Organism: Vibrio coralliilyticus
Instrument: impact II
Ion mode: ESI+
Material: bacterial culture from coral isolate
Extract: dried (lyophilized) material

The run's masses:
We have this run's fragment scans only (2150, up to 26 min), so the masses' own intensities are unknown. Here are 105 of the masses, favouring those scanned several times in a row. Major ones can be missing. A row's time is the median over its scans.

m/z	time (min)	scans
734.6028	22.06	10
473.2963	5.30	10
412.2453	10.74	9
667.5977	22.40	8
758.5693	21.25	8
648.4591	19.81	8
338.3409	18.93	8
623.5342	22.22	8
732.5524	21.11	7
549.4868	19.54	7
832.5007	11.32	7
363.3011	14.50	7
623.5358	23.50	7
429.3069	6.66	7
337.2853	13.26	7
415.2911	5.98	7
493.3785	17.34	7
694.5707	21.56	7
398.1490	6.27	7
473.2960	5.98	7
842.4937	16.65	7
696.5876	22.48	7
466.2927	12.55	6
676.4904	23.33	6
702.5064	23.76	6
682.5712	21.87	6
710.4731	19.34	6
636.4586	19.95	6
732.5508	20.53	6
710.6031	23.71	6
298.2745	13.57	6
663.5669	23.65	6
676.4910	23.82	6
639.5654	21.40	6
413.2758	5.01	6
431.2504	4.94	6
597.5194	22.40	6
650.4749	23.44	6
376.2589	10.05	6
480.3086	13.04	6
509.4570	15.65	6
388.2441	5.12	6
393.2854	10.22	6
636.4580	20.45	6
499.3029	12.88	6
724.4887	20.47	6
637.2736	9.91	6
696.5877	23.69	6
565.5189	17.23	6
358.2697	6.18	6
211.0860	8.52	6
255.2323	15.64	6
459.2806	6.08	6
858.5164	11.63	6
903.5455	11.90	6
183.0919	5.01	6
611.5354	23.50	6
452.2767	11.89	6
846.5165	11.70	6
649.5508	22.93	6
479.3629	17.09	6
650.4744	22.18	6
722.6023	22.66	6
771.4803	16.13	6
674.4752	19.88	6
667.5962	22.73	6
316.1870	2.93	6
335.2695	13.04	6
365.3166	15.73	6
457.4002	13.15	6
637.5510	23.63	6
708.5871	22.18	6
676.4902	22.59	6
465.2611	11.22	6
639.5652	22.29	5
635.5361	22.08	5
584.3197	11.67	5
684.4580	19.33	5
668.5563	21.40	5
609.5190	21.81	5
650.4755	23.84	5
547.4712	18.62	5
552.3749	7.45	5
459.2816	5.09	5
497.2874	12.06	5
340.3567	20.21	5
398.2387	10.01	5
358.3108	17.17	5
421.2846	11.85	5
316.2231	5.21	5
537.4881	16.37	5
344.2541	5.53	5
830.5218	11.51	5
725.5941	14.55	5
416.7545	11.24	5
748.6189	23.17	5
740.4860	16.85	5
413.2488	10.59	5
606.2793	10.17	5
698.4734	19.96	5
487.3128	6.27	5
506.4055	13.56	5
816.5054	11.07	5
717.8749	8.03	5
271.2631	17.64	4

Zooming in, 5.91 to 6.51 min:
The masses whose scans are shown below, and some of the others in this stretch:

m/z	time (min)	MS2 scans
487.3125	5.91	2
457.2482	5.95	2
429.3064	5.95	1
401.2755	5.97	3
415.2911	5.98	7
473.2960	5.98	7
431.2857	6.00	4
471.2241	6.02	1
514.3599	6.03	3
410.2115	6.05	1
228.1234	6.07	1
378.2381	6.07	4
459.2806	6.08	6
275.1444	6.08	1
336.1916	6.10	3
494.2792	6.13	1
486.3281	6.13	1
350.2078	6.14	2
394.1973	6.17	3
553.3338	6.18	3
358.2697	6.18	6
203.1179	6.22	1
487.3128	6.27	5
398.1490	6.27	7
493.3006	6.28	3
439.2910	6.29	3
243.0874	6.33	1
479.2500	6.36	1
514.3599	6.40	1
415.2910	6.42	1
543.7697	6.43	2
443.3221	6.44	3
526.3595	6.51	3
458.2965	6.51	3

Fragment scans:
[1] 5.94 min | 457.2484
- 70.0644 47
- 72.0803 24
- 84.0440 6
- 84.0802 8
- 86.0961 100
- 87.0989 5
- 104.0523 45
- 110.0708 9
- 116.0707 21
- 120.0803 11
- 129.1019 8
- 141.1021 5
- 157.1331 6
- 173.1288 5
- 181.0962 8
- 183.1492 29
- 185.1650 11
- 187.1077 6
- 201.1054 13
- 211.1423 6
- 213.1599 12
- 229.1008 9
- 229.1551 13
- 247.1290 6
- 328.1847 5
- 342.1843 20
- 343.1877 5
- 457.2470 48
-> Likely formula C21H36N4O5S ([M+H]+, ion C21H37N4O5S+).
Fragment ions: 70.0644 C4H8N+; 72.0803 C4H10N+; 84.0440 C4H6NO+; 84.0802 C5H10N+; 86.0961 C5H12N+; 104.0523 C4H10NS+; 110.0708 C5H8N3+; 116.0707 C5H10NO2+; 120.0803 C8H10N+; 129.1019 C6H13N2O+; 141.1021 C7H13N2O+; 157.1331 C8H17N2O+; 173.1288 C8H17N2O2+; 181.0962 C9H13N2O2+; 183.1492 C10H19N2O+; 185.1650 C10H21N2O+; 187.1077 C8H15N2O3+; 201.1054 C9H17N2OS+; 211.1423 C11H19N2O2+; 213.1599 C11H21N2O2+; 229.1551 C11H21N2O3+; 247.1290 C10H19N2O5+; 342.1843 C16H28N3O3S+; 457.2470 C21H37N4O5S+ (precursor)

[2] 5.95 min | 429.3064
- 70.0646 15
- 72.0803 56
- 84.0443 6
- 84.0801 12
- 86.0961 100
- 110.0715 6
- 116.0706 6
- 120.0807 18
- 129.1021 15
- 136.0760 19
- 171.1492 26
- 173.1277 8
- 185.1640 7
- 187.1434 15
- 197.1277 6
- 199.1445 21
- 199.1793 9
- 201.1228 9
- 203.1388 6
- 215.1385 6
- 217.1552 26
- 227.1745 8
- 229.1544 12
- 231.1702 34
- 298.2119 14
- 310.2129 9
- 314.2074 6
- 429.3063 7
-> Likely formula C21H40N4O5 ([M+H]+, ion C21H41N4O5+).
Fragment ions: 70.0646 C4H8N+; 72.0803 C4H10N+; 84.0443 C4H6NO+; 84.0801 C5H10N+; 86.0961 C5H12N+; 110.0715 C5H8N3+; 116.0706 C5H10NO2+; 120.0807 C8H10N+; 129.1021 C6H13N2O+; 136.0760 C8H10NO+; 171.1492 C9H19N2O+; 173.1277 C8H17N2O2+; 185.1640 C10H21N2O+; 187.1434 C9H19N2O2+; 197.1277 C10H17N2O2+; 199.1445 C10H19N2O2+; 199.1793 C11H23N2O+; 201.1228 C9H17N2O3+; 203.1388 C9H19N2O3+; 215.1385 C10H19N2O3+; 217.1552 C10H21N2O3+; 227.1745 C12H23N2O2+; 229.1544 C11H21N2O3+; 231.1702 C11H23N2O3+; 298.2119 C15H28N3O3+; 310.2129 C16H28N3O3+; 314.2074 C15H28N3O4+; 429.3063 C21H41N4O5+ (precursor)
Chance of each structure for C21H40N4O5 [M+H]+: CC(C)CC(NC(=O)C(NC(=O)C(N)C(C)C)C(C)C)C(=O)NC(C(=O)O)C(C)C (in silico) 0.09; CCC(C)C(NC(=O)C(NC(=O)C(N)C(C)C)C(C)C)C(=O)NC(C(=O)O)C(C)C (in silico) 0.03; none of these 0.88

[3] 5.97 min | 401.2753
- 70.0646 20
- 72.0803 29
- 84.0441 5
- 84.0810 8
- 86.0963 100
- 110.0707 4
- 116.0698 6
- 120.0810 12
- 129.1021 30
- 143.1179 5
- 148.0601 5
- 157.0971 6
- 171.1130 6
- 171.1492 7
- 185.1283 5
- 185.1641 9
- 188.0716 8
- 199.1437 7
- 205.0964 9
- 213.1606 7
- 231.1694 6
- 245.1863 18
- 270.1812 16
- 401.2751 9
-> Likely formula C19H36N4O5 ([M+H]+, ion C19H37N4O5+). Likely class: Polypeptides.
Fragment ions: 70.0646 C4H8N+; 72.0803 C4H10N+; 84.0441 C4H6NO+; 84.0810 C5H10N+; 86.0963 C5H12N+; 110.0707 C5H8N3+; 116.0698 C5H10NO2+; 120.0810 C8H10N+; 129.1021 C6H13N2O+; 143.1179 C7H15N2O+; 148.0601 C5H10NO4+; 157.0971 C7H13N2O2+; 171.1130 C8H15N2O2+; 171.1492 C9H19N2O+; 185.1283 C9H17N2O2+; 185.1641 C10H21N2O+; 188.0716 C11H10NO2+; 199.1437 C10H19N2O2+; 205.0964 C11H13N2O2+; 213.1606 C11H21N2O2+; 231.1694 C11H23N2O3+; 245.1863 C12H25N2O3+; 270.1812 C13H24N3O3+; 401.2751 C19H37N4O5+ (precursor)

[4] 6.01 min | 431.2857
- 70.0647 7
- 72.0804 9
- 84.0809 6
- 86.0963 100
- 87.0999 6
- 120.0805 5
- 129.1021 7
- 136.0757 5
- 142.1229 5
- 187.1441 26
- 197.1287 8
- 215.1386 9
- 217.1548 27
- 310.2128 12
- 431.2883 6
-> Tentative composition C20H39N4O6+.
Fragment ions: 70.0647 C4H8N+; 72.0804 C4H10N+; 84.0809 C5H10N+; 86.0963 C5H12N+; 120.0805 C8H10N+; 129.1021 C6H13N2O+; 136.0757 C8H10NO+; 142.1229 C8H16NO+; 187.1441 C9H19N2O2+; 197.1287 C10H17N2O2+; 215.1386 C10H19N2O3+; 217.1548 C10H21N2O3+; 310.2128 C16H28N3O3+; 431.2883 C20H39N4O6+ (precursor)

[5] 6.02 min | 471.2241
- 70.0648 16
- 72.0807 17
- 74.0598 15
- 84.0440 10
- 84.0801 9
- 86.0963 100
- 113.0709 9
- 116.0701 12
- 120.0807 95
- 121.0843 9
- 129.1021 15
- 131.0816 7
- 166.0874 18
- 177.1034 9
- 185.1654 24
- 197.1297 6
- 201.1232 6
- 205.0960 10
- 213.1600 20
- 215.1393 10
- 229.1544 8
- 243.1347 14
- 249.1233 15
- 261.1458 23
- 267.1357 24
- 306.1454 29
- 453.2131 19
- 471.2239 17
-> Likely formula C24H30N4O6 ([M+H]+, ion C24H31N4O6+).
Fragment ions: 70.0648 C4H8N+; 72.0807 C4H10N+; 74.0598 C3H8NO+; 84.0440 C4H6NO+; 84.0801 C5H10N+; 86.0963 C5H12N+; 113.0709 C5H9N2O+; 116.0701 C5H10NO2+; 120.0807 C8H10N+; 129.1021 C6H13N2O+; 131.0816 C5H11N2O2+; 166.0874 C9H12NO2+; 177.1034 C10H13N2O+; 185.1654 C10H21N2O+; 197.1297 C10H17N2O2+; 201.1232 C9H17N2O3+; 205.0960 C11H13N2O2+; 213.1600 C11H21N2O2+; 215.1393 C10H19N2O3+; 229.1544 C11H21N2O3+; 243.1347 C11H19N2O4+; 249.1233 C13H17N2O3+; 261.1458 C11H21N2O5+; 306.1454 C15H20N3O4+; 453.2131 C24H29N4O5+ loss of H2O; 471.2239 C24H31N4O6+ (precursor)
Chance of each structure for C24H30N4O6 [M+H]+: CC(O)C(NC(=O)CNC(=O)C(N)Cc1ccccc1)C(=O)NC(Cc1ccccc1)C(=O)O (in silico) 0.17; none of these 0.83

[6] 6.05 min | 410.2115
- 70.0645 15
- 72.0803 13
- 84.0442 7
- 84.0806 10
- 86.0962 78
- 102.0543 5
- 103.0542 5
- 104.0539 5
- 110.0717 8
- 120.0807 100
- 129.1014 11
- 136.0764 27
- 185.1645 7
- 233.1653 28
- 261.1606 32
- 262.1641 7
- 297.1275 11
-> Likely formula C20H31N3O4S ([M+H]+, ion C20H32N3O4S+). Likely class: Polypeptides.
Fragment ions: 70.0645 C4H8N+; 72.0803 C4H10N+; 84.0442 C4H6NO+; 84.0806 C5H10N+; 86.0962 C5H12N+; 102.0543 C4H8NO2+; 103.0542 C8H7+; 104.0539 C4H10NS+; 110.0717 C5H8N3+; 120.0807 C8H10N+; 129.1014 C6H13N2O+; 136.0764 C8H10NO+; 185.1645 C10H21N2O+; 233.1653 C14H21N2O+; 261.1606 C15H21N2O2+; 297.1275 C14H21N2O3S+
Chance of each structure for C20H31N3O4S [M+H]+: Leu-Phe-Met, CSCCC(NC(=O)C(Cc1ccccc1)NC(=O)C(N)CC(C)C)C(=O)O 0.06; Ile-Phe-Met, CCC(C)C(N)C(=O)NC(Cc1ccccc1)C(=O)NC(CCSC)C(=O)O 0.06; none of these 0.88

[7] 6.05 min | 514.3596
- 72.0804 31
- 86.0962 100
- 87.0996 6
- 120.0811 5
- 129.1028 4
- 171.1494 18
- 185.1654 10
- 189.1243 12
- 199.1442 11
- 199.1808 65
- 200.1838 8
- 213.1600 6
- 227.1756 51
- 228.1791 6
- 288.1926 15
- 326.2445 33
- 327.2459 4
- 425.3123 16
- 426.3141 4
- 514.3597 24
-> Likely formula C25H47N5O6 ([M+H]+, ion C25H48N5O6+). Likely class: Polypeptides.
Fragment ions: 72.0804 C4H10N+; 86.0962 C5H12N+; 120.0811 C8H10N+; 129.1028 C6H13N2O+; 171.1494 C9H19N2O+; 185.1654 C10H21N2O+; 189.1243 C8H17N2O3+; 199.1442 C10H19N2O2+; 199.1808 C11H23N2O+; 213.1600 C11H21N2O2+; 227.1756 C12H23N2O2+; 288.1926 C13H26N3O4+; 326.2445 C17H32N3O3+; 425.3123 C22H41N4O4+ loss of C3H7NO2; 514.3597 C25H48N5O6+ (precursor)

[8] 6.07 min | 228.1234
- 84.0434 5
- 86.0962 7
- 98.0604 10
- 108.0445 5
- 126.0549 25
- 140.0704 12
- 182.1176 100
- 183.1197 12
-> Likely formula C11H17NO4 ([M+H]+, ion C11H18NO4+). Likely class: Carboxylic acids and derivatives.
Fragment ions: 84.0434 C4H6NO+; 86.0962 C5H12N+; 98.0604 C5H8NO+; 108.0445 C6H6NO+; 126.0549 C6H8NO2+; 140.0704 C7H10NO2+ loss of C4H8O2; 182.1176 C10H16NO2+ loss of CH2O2
Chance of each structure for C11H17NO4 [M+H]+: 2-(2,6-dioxopiperidin-1-yl)-4-methylpentanoic acid, CC(C)CC(C(=O)O)N1C(=O)CCCC1=O 0.14; 2-(2,6-dioxopiperidin-1-yl)-3-methylpentanoic acid, CCC(C)C(C(=O)O)N1C(=O)CCCC1=O 0.14; 2-(2,6-dioxopiperidin-1-yl)hexanoic acid, CCCCC(C(=O)O)N1C(=O)CCCC1=O 0.08; none of these 0.64

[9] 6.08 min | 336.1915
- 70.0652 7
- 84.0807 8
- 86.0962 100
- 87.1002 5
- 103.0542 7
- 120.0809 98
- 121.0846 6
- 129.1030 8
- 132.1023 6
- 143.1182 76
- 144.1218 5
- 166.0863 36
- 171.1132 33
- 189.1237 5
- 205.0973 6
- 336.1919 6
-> [M+H]+ of C17H25N3O4; a weak lead is Gly-Leu-Phe, CC(C)CC(NC(=O)CN)C(=O)NC(Cc1ccccc1)C(=O)O or something close to it.
Fragment ions: 70.0652 C4H8N+; 84.0807 C5H10N+; 86.0962 C5H12N+; 103.0542 C8H7+; 120.0809 C8H10N+; 129.1030 C6H13N2O+; 132.1023 C6H14NO2+; 143.1182 C7H15N2O+; 166.0863 C9H12NO2+; 171.1132 C8H15N2O2+; 189.1237 C8H17N2O3+; 205.0973 C11H13N2O2+; 336.1919 C17H26N3O4+ (precursor)
Chance of each structure for C17H25N3O4 [M+H]+: Gly-Leu-Phe, CC(C)CC(NC(=O)CN)C(=O)NC(Cc1ccccc1)C(=O)O 0.29; Gly-Phe-Leu, CC(C)CC(NC(=O)C(Cc1ccccc1)NC(=O)CN)C(=O)O 0.05; Gly-Phe-Ile, CCC(C)C(NC(=O)C(Cc1ccccc1)NC(=O)CN)C(=O)O 0.05; Gly-Ile-Phe, CCC(C)C(NC(=O)CN)C(=O)NC(Cc1ccccc1)C(=O)O 0.05; none of these 0.56

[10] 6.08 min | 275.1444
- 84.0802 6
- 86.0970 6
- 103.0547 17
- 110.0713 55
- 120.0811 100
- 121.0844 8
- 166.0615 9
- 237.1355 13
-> Small ions: 103.0547 C8H7+, 86.0970 C5H12N+. No confident formula. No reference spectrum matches.

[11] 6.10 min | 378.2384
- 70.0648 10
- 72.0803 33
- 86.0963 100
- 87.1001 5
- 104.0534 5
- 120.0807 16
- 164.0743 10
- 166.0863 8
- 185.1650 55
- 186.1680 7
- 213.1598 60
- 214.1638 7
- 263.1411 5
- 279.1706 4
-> [M+H]+ of C20H31N3O4; a weak lead is Leu-Val-Phe, CC(C)CC(N)C(=O)NC(C(=O)NC(Cc1ccccc1)C(=O)O)C(C)C or something close to it. Likely class: Polypeptides.
Fragment ions: 70.0648 C4H8N+; 72.0803 C4H10N+; 86.0963 C5H12N+; 120.0807 C8H10N+; 166.0863 C9H12NO2+; 185.1650 C10H21N2O+; 213.1598 C11H21N2O2+; 279.1706 C15H23N2O3+ loss of C5H9NO
Chance of each structure for C20H31N3O4 [M+H]+: Leu-Val-Phe, CC(C)CC(N)C(=O)NC(C(=O)NC(Cc1ccccc1)C(=O)O)C(C)C 0.18; Ile-Val-Phe, CCC(C)C(N)C(=O)NC(C(=O)NC(Cc1ccccc1)C(=O)O)C(C)C 0.09; Val-Ile-Phe, CCC(C)C(NC(=O)C(N)C(C)C)C(=O)NC(Cc1ccccc1)C(=O)O 0.03; none of these 0.70

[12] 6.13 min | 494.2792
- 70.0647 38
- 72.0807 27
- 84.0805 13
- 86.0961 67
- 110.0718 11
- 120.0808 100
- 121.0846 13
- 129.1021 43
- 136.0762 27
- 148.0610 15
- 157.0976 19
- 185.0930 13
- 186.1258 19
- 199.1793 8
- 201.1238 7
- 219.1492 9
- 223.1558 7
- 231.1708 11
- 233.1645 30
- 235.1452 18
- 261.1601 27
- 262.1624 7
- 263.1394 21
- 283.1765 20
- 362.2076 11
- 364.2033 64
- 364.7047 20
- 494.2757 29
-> Small ions: 120.0808 C8H10N+, 86.0961 C5H12N+, 84.0805 C5H10N+, 72.0807 C4H10N+, 70.0647 C4H8N+. No confident formula. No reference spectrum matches.

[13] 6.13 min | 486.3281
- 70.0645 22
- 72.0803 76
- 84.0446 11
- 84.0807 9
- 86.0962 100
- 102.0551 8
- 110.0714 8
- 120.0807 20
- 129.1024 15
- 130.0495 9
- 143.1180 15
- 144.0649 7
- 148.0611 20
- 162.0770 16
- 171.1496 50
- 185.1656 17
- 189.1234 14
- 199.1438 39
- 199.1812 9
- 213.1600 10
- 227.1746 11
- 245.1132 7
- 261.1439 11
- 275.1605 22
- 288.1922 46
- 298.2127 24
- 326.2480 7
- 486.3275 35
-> Likely formula C23H43N5O6 ([M+H]+, ion C23H44N5O6+).
Fragment ions: 70.0645 C4H8N+; 72.0803 C4H10N+; 84.0446 C4H6NO+; 84.0807 C5H10N+; 86.0962 C5H12N+; 102.0551 C4H8NO2+; 110.0714 C5H8N3+; 120.0807 C8H10N+; 129.1024 C6H13N2O+; 130.0495 C5H8NO3+; 143.1180 C7H15N2O+; 144.0649 C6H10NO3+; 171.1496 C9H19N2O+; 185.1656 C10H21N2O+; 189.1234 C8H17N2O3+; 199.1438 C10H19N2O2+; 199.1812 C11H23N2O+; 213.1600 C11H21N2O2+; 227.1746 C12H23N2O2+; 245.1132 C10H17N2O5+; 261.1439 C11H21N2O5+; 275.1605 C12H23N2O5+; 288.1922 C13H26N3O4+; 298.2127 C15H28N3O3+; 486.3275 C23H44N5O6+ (precursor)

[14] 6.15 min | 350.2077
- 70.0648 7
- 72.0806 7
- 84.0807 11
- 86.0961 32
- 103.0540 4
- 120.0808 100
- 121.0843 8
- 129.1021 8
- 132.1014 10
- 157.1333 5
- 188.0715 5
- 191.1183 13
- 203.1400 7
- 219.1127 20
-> Likely formula C18H27N3O4 ([M+H]+, ion C18H28N3O4+).
Fragment ions: 70.0648 C4H8N+; 72.0806 C4H10N+; 84.0807 C5H10N+; 86.0961 C5H12N+; 103.0540 C8H7+; 120.0808 C8H10N+; 129.1021 C6H13N2O+; 132.1014 C6H14NO2+; 157.1333 C8H17N2O+; 188.0715 C11H10NO2+; 191.1183 C11H15N2O+; 203.1400 C9H19N2O3+; 219.1127 C12H15N2O2+
Chance of each structure for C18H27N3O4 [M+H]+: Ala-Phe-Leu, CC(C)CC(NC(=O)C(Cc1ccccc1)NC(=O)C(C)N)C(=O)O 0.16; Ala-Phe-Ile, CCC(C)C(NC(=O)C(Cc1ccccc1)NC(=O)C(C)N)C(=O)O 0.12; none of these 0.72

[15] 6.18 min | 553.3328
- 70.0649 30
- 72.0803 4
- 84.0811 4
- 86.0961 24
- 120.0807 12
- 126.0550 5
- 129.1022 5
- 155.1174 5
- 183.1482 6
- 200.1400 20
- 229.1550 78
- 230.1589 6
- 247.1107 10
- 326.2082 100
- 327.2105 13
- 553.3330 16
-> [M+H]+ of C26H44N6O7; a weak lead is CCC(C)C(NC(=O)C(N)CC(N)=O)C(=O)N1CCCC1C(=O)N1CCCC1C(=O)NC(CC(C)C)C(=O)O or something close to it. Likely class: Polypeptides. This scan alone may not settle the call.
Fragment ions: 70.0649 C4H8N+; 72.0803 C4H10N+; 84.0811 C5H10N+; 86.0961 C5H12N+; 120.0807 C8H10N+; 126.0550 C6H8NO2+; 129.1022 C6H13N2O+; 155.1174 C8H15N2O+; 183.1482 C10H19N2O+; 200.1400 C9H18N3O2+; 229.1550 C11H21N2O3+; 247.1107 C18H15O+; 326.2082 C16H28N3O4+; 553.3330 C26H45N6O7+ (precursor)

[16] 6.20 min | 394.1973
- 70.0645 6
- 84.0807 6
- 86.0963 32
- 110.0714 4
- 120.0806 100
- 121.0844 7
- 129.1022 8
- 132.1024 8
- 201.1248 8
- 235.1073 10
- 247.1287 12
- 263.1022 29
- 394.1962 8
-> [M+H]+ of C19H27N3O6; a weak lead is Leu-Asp-Phe, CC(C)CC(N)C(=O)NC(CC(=O)O)C(=O)NC(Cc1ccccc1)C(=O)O or something close to it.
Fragment ions: 70.0645 C4H8N+; 84.0807 C5H10N+; 86.0963 C5H12N+; 110.0714 C5H8N3+; 120.0806 C8H10N+; 129.1022 C6H13N2O+; 132.1024 C6H14NO2+; 201.1248 C9H17N2O3+; 235.1073 C12H15N2O3+; 247.1287 C10H19N2O5+; 263.1022 C13H15N2O4+; 394.1962 C19H28N3O6+ (precursor)

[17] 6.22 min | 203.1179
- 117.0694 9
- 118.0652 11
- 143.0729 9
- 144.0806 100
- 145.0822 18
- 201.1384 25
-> Likely formula C12H14N2O ([M+H]+, ion C12H15N2O+). Likely class: Indoles and derivatives.
Fragment ions: 117.0694 C9H9+ loss of C3H6N2O; 118.0652 C8H8N+ loss of C4H7NO; 144.0806 C10H10N+ loss of C2H5NO
Chance of each structure for C12H14N2O [M+H]+: N-Acetyltryptamine, CC(=O)NCCc1c[nH]c2ccccc12 0.12; none of these 0.88

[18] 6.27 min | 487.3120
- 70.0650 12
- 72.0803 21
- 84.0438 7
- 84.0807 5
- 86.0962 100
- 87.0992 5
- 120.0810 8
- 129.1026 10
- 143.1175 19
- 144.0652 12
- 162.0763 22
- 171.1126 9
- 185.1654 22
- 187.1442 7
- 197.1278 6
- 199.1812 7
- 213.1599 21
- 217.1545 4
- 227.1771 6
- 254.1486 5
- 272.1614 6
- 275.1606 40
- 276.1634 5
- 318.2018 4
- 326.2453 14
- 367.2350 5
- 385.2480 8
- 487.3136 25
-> Tentative composition C23H43N4O7+. This scan alone may not settle the call.
Fragment ions: 70.0650 C4H8N+; 72.0803 C4H10N+; 84.0438 C4H6NO+; 84.0807 C5H10N+; 86.0962 C5H12N+; 120.0810 C8H10N+; 129.1026 C6H13N2O+; 143.1175 C7H15N2O+; 144.0652 C6H10NO3+; 162.0763 C6H12NO4+; 171.1126 C8H15N2O2+; 185.1654 C10H21N2O+; 187.1442 C9H19N2O2+; 197.1278 C10H17N2O2+; 199.1812 C11H23N2O+; 213.1599 C11H21N2O2+; 217.1545 C10H21N2O3+; 227.1771 C12H23N2O2+; 254.1486 C12H20N3O3+; 272.1614 C12H22N3O4+; 275.1606 C12H23N2O5+; 318.2018 C14H28N3O5+; 367.2350 C18H31N4O4+; 487.3136 C23H43N4O7+ (precursor)

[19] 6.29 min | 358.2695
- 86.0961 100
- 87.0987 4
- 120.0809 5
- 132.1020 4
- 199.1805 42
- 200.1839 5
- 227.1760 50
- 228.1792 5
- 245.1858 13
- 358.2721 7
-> Likely formula C18H35N3O4 ([M+H]+, ion C18H36N3O4+).
Fragment ions: 86.0961 C5H12N+; 120.0809 C8H10N+; 132.1020 C6H14NO2+; 199.1805 C11H23N2O+; 227.1760 C12H23N2O2+; 245.1858 C12H25N2O3+; 358.2721 C18H36N3O4+ (precursor)
Chance of each structure for C18H35N3O4 [M+H]+: Leu-leu-leu, CC(C)CC(N)C(=O)NC(CC(C)C)C(=O)NC(CC(C)C)C(=O)O 0.15; Ile-Ile-Ile, CCC(C)C(N)C(=O)NC(C(=O)NC(C(=O)O)C(C)CC)C(C)CC 0.04; none of these 0.81

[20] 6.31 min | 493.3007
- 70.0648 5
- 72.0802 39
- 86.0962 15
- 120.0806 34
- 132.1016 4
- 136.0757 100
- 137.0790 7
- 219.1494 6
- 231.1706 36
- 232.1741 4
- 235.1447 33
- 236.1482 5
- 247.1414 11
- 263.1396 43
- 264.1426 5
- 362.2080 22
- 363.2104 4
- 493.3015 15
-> Likely formula C25H40N4O6 ([M+H]+, ion C25H41N4O6+).
Fragment ions: 70.0648 C4H8N+; 72.0802 C4H10N+; 86.0962 C5H12N+; 120.0806 C8H10N+; 132.1016 C6H14NO2+; 136.0757 C8H10NO+; 219.1494 C13H19N2O+; 231.1706 C11H23N2O3+; 235.1447 C13H19N2O2+; 263.1396 C14H19N2O3+; 362.2080 C19H28N3O4+; 493.3015 C25H41N4O6+ (precursor)
Chance of each structure for C25H40N4O6 [M+H]+: CCC(C)C(NC(=O)C(NC(=O)C(NC(=O)C(N)Cc1ccc(O)cc1)C(C)C)C(C)C)C(=O)O (in silico) 0.07; CC(C)CC(NC(=O)C(NC(=O)C(NC(=O)C(N)Cc1ccc(O)cc1)C(C)C)C(C)C)C(=O)O (in silico) 0.05; none of these 0.88

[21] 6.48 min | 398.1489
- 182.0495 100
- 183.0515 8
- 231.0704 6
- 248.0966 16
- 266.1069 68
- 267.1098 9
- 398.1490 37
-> [M+H]+ of C16H23N5O5S; best candidate, uncertain: 2-Methylthioribosyl-trans-zeatin, CSc1nc(NCC=C(C)CO)c2ncn(C3OC(CO)C(O)C3O)c2n1.
Fragment ions: 266.1069 C11H16N5OS+; 398.1490 C16H24N5O5S+ (precursor)
Chance of each structure for C16H23N5O5S [M+H]+: 2-Methylthioribosyl-trans-zeatin, CSc1nc(NCC=C(C)CO)c2ncn(C3OC(CO)C(O)C3O)c2n1 0.69; none of these 0.31

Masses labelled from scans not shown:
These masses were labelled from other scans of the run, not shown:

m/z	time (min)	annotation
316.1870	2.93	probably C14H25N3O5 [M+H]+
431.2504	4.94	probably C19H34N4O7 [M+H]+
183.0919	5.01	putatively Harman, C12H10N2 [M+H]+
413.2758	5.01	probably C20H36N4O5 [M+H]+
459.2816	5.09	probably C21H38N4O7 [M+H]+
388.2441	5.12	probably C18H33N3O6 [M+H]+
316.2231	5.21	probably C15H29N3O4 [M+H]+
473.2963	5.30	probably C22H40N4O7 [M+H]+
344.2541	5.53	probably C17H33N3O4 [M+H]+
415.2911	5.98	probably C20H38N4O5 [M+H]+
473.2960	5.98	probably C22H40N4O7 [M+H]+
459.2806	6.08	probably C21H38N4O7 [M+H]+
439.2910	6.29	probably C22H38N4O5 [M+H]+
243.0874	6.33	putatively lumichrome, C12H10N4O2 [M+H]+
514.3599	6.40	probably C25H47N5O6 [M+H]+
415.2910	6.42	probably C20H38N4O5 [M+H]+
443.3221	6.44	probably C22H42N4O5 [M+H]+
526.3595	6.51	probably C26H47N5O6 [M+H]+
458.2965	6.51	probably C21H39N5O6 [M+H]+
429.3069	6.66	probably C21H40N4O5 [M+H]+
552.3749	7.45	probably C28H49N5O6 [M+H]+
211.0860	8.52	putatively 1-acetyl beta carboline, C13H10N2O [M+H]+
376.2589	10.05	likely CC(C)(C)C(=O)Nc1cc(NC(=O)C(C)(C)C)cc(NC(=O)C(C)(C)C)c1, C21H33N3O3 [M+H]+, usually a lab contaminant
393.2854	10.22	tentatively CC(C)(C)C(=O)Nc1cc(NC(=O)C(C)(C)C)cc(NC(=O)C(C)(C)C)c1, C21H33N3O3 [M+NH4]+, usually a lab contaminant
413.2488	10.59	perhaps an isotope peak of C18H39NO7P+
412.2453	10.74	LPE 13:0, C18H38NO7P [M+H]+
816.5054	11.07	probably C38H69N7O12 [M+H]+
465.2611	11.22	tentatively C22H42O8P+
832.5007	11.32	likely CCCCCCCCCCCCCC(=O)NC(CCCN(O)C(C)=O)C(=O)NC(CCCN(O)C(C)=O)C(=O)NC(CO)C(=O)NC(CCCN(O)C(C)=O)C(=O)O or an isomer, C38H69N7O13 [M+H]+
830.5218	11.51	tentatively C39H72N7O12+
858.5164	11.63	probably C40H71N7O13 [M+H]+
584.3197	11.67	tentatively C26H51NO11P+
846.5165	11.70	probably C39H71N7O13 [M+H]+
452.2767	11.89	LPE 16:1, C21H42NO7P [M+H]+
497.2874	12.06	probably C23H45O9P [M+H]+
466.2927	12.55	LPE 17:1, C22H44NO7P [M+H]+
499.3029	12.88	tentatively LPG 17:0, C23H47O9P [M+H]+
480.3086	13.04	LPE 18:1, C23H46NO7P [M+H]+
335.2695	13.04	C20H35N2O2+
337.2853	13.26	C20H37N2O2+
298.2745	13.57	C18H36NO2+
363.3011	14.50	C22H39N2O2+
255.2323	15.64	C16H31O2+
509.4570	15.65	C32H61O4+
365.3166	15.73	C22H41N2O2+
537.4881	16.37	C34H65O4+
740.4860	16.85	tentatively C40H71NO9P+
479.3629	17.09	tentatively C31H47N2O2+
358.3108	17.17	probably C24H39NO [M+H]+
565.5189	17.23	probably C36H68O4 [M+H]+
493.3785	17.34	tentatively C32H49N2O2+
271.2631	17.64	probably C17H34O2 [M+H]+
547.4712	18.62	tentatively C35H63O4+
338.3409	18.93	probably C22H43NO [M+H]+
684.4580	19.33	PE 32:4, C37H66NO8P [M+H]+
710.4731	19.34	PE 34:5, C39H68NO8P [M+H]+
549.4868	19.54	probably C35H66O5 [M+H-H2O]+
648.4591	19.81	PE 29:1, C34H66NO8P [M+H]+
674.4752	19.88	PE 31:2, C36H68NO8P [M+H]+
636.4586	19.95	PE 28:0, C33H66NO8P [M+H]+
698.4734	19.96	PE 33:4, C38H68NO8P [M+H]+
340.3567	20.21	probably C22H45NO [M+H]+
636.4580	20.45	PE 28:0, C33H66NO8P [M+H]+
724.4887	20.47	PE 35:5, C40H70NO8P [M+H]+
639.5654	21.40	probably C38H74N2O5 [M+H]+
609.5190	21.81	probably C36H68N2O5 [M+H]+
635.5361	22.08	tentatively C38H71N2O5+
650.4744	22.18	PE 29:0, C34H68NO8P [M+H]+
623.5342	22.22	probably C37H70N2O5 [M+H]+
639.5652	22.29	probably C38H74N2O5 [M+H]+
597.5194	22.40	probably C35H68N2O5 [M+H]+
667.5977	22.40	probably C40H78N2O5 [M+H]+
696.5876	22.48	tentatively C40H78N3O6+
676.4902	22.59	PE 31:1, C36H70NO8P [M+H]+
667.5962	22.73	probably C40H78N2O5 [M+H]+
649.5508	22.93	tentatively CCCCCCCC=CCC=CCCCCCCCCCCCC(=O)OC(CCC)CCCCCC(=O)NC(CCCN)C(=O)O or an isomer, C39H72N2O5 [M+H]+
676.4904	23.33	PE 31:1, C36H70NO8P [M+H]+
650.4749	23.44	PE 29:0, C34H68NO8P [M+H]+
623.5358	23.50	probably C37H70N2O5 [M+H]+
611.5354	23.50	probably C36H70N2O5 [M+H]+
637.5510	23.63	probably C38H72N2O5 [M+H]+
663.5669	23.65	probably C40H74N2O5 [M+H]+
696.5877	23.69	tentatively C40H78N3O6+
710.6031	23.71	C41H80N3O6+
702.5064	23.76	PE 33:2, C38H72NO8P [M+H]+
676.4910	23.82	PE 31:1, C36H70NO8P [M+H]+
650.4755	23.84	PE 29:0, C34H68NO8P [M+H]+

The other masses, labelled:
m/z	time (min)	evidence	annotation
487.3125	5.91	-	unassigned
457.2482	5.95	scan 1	probably C21H36N4O5S [M+H]+
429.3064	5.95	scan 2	probably C21H40N4O5 [M+H]+
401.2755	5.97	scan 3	probably C19H36N4O5 [M+H]+
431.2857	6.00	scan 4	tentatively C20H39N4O6+
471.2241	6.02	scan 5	probably C24H30N4O6 [M+H]+
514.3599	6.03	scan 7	probably C25H47N5O6 [M+H]+
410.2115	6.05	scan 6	probably C20H31N3O4S [M+H]+
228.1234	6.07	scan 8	probably C11H17NO4 [M+H]+
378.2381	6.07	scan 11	tentatively Leu-Val-Phe or an isomer, C20H31N3O4 [M+H]+
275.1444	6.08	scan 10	unassigned
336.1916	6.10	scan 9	tentatively Gly-Leu-Phe or an isomer, C17H25N3O4 [M+H]+
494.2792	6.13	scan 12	unassigned
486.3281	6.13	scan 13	probably C23H43N5O6 [M+H]+
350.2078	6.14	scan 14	probably C18H27N3O4 [M+H]+
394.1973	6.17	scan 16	tentatively Leu-Asp-Phe or an isomer, C19H27N3O6 [M+H]+
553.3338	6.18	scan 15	tentatively CCC(C)C(NC(=O)C(N)CC(N)=O)C(=O)N1CCCC1C(=O)N1CCCC1C(=O)NC(CC(C)C)C(=O)O or an isomer, C26H44N6O7 [M+H]+
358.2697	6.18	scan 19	probably C18H35N3O4 [M+H]+
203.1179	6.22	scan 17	probably C12H14N2O [M+H]+
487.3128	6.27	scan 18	tentatively C23H43N4O7+
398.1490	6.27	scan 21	tentatively 2-Methylthioribosyl-trans-zeatin, C16H23N5O5S [M+H]+
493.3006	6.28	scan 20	probably C25H40N4O6 [M+H]+
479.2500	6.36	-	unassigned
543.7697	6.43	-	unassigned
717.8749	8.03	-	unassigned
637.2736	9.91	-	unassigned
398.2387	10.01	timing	probably [M+Na]+ of the molecule that gives 376.2589 (C21H33N3O3), usually a lab contaminant
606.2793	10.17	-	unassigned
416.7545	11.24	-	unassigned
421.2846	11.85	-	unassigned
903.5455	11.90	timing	probably [2M+H]+ of the molecule that gives 452.2767 (LPE 16:1)
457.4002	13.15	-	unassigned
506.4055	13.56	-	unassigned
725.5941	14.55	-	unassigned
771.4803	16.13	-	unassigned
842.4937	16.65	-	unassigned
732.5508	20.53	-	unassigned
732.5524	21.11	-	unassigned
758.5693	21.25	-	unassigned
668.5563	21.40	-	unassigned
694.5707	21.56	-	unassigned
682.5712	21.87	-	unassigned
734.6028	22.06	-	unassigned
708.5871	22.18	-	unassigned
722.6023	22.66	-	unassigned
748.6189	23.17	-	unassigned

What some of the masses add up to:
- At 10.05 min, 2 masses probably come from one molecule, likely CC(C)(C)C(=O)Nc1cc(NC(=O)C(C)(C)C)cc(NC(=O)C(C)(C)C)c1 (C21H33N3O3), usually a lab contaminant: 376.2589 [M+H]+ and 398.2387 [M+Na]+.
- At 11.89 min, 2 masses probably come from one molecule, LPE 16:1 (C21H42NO7P): 452.2767 [M+H]+ and 903.5455 [2M+H]+.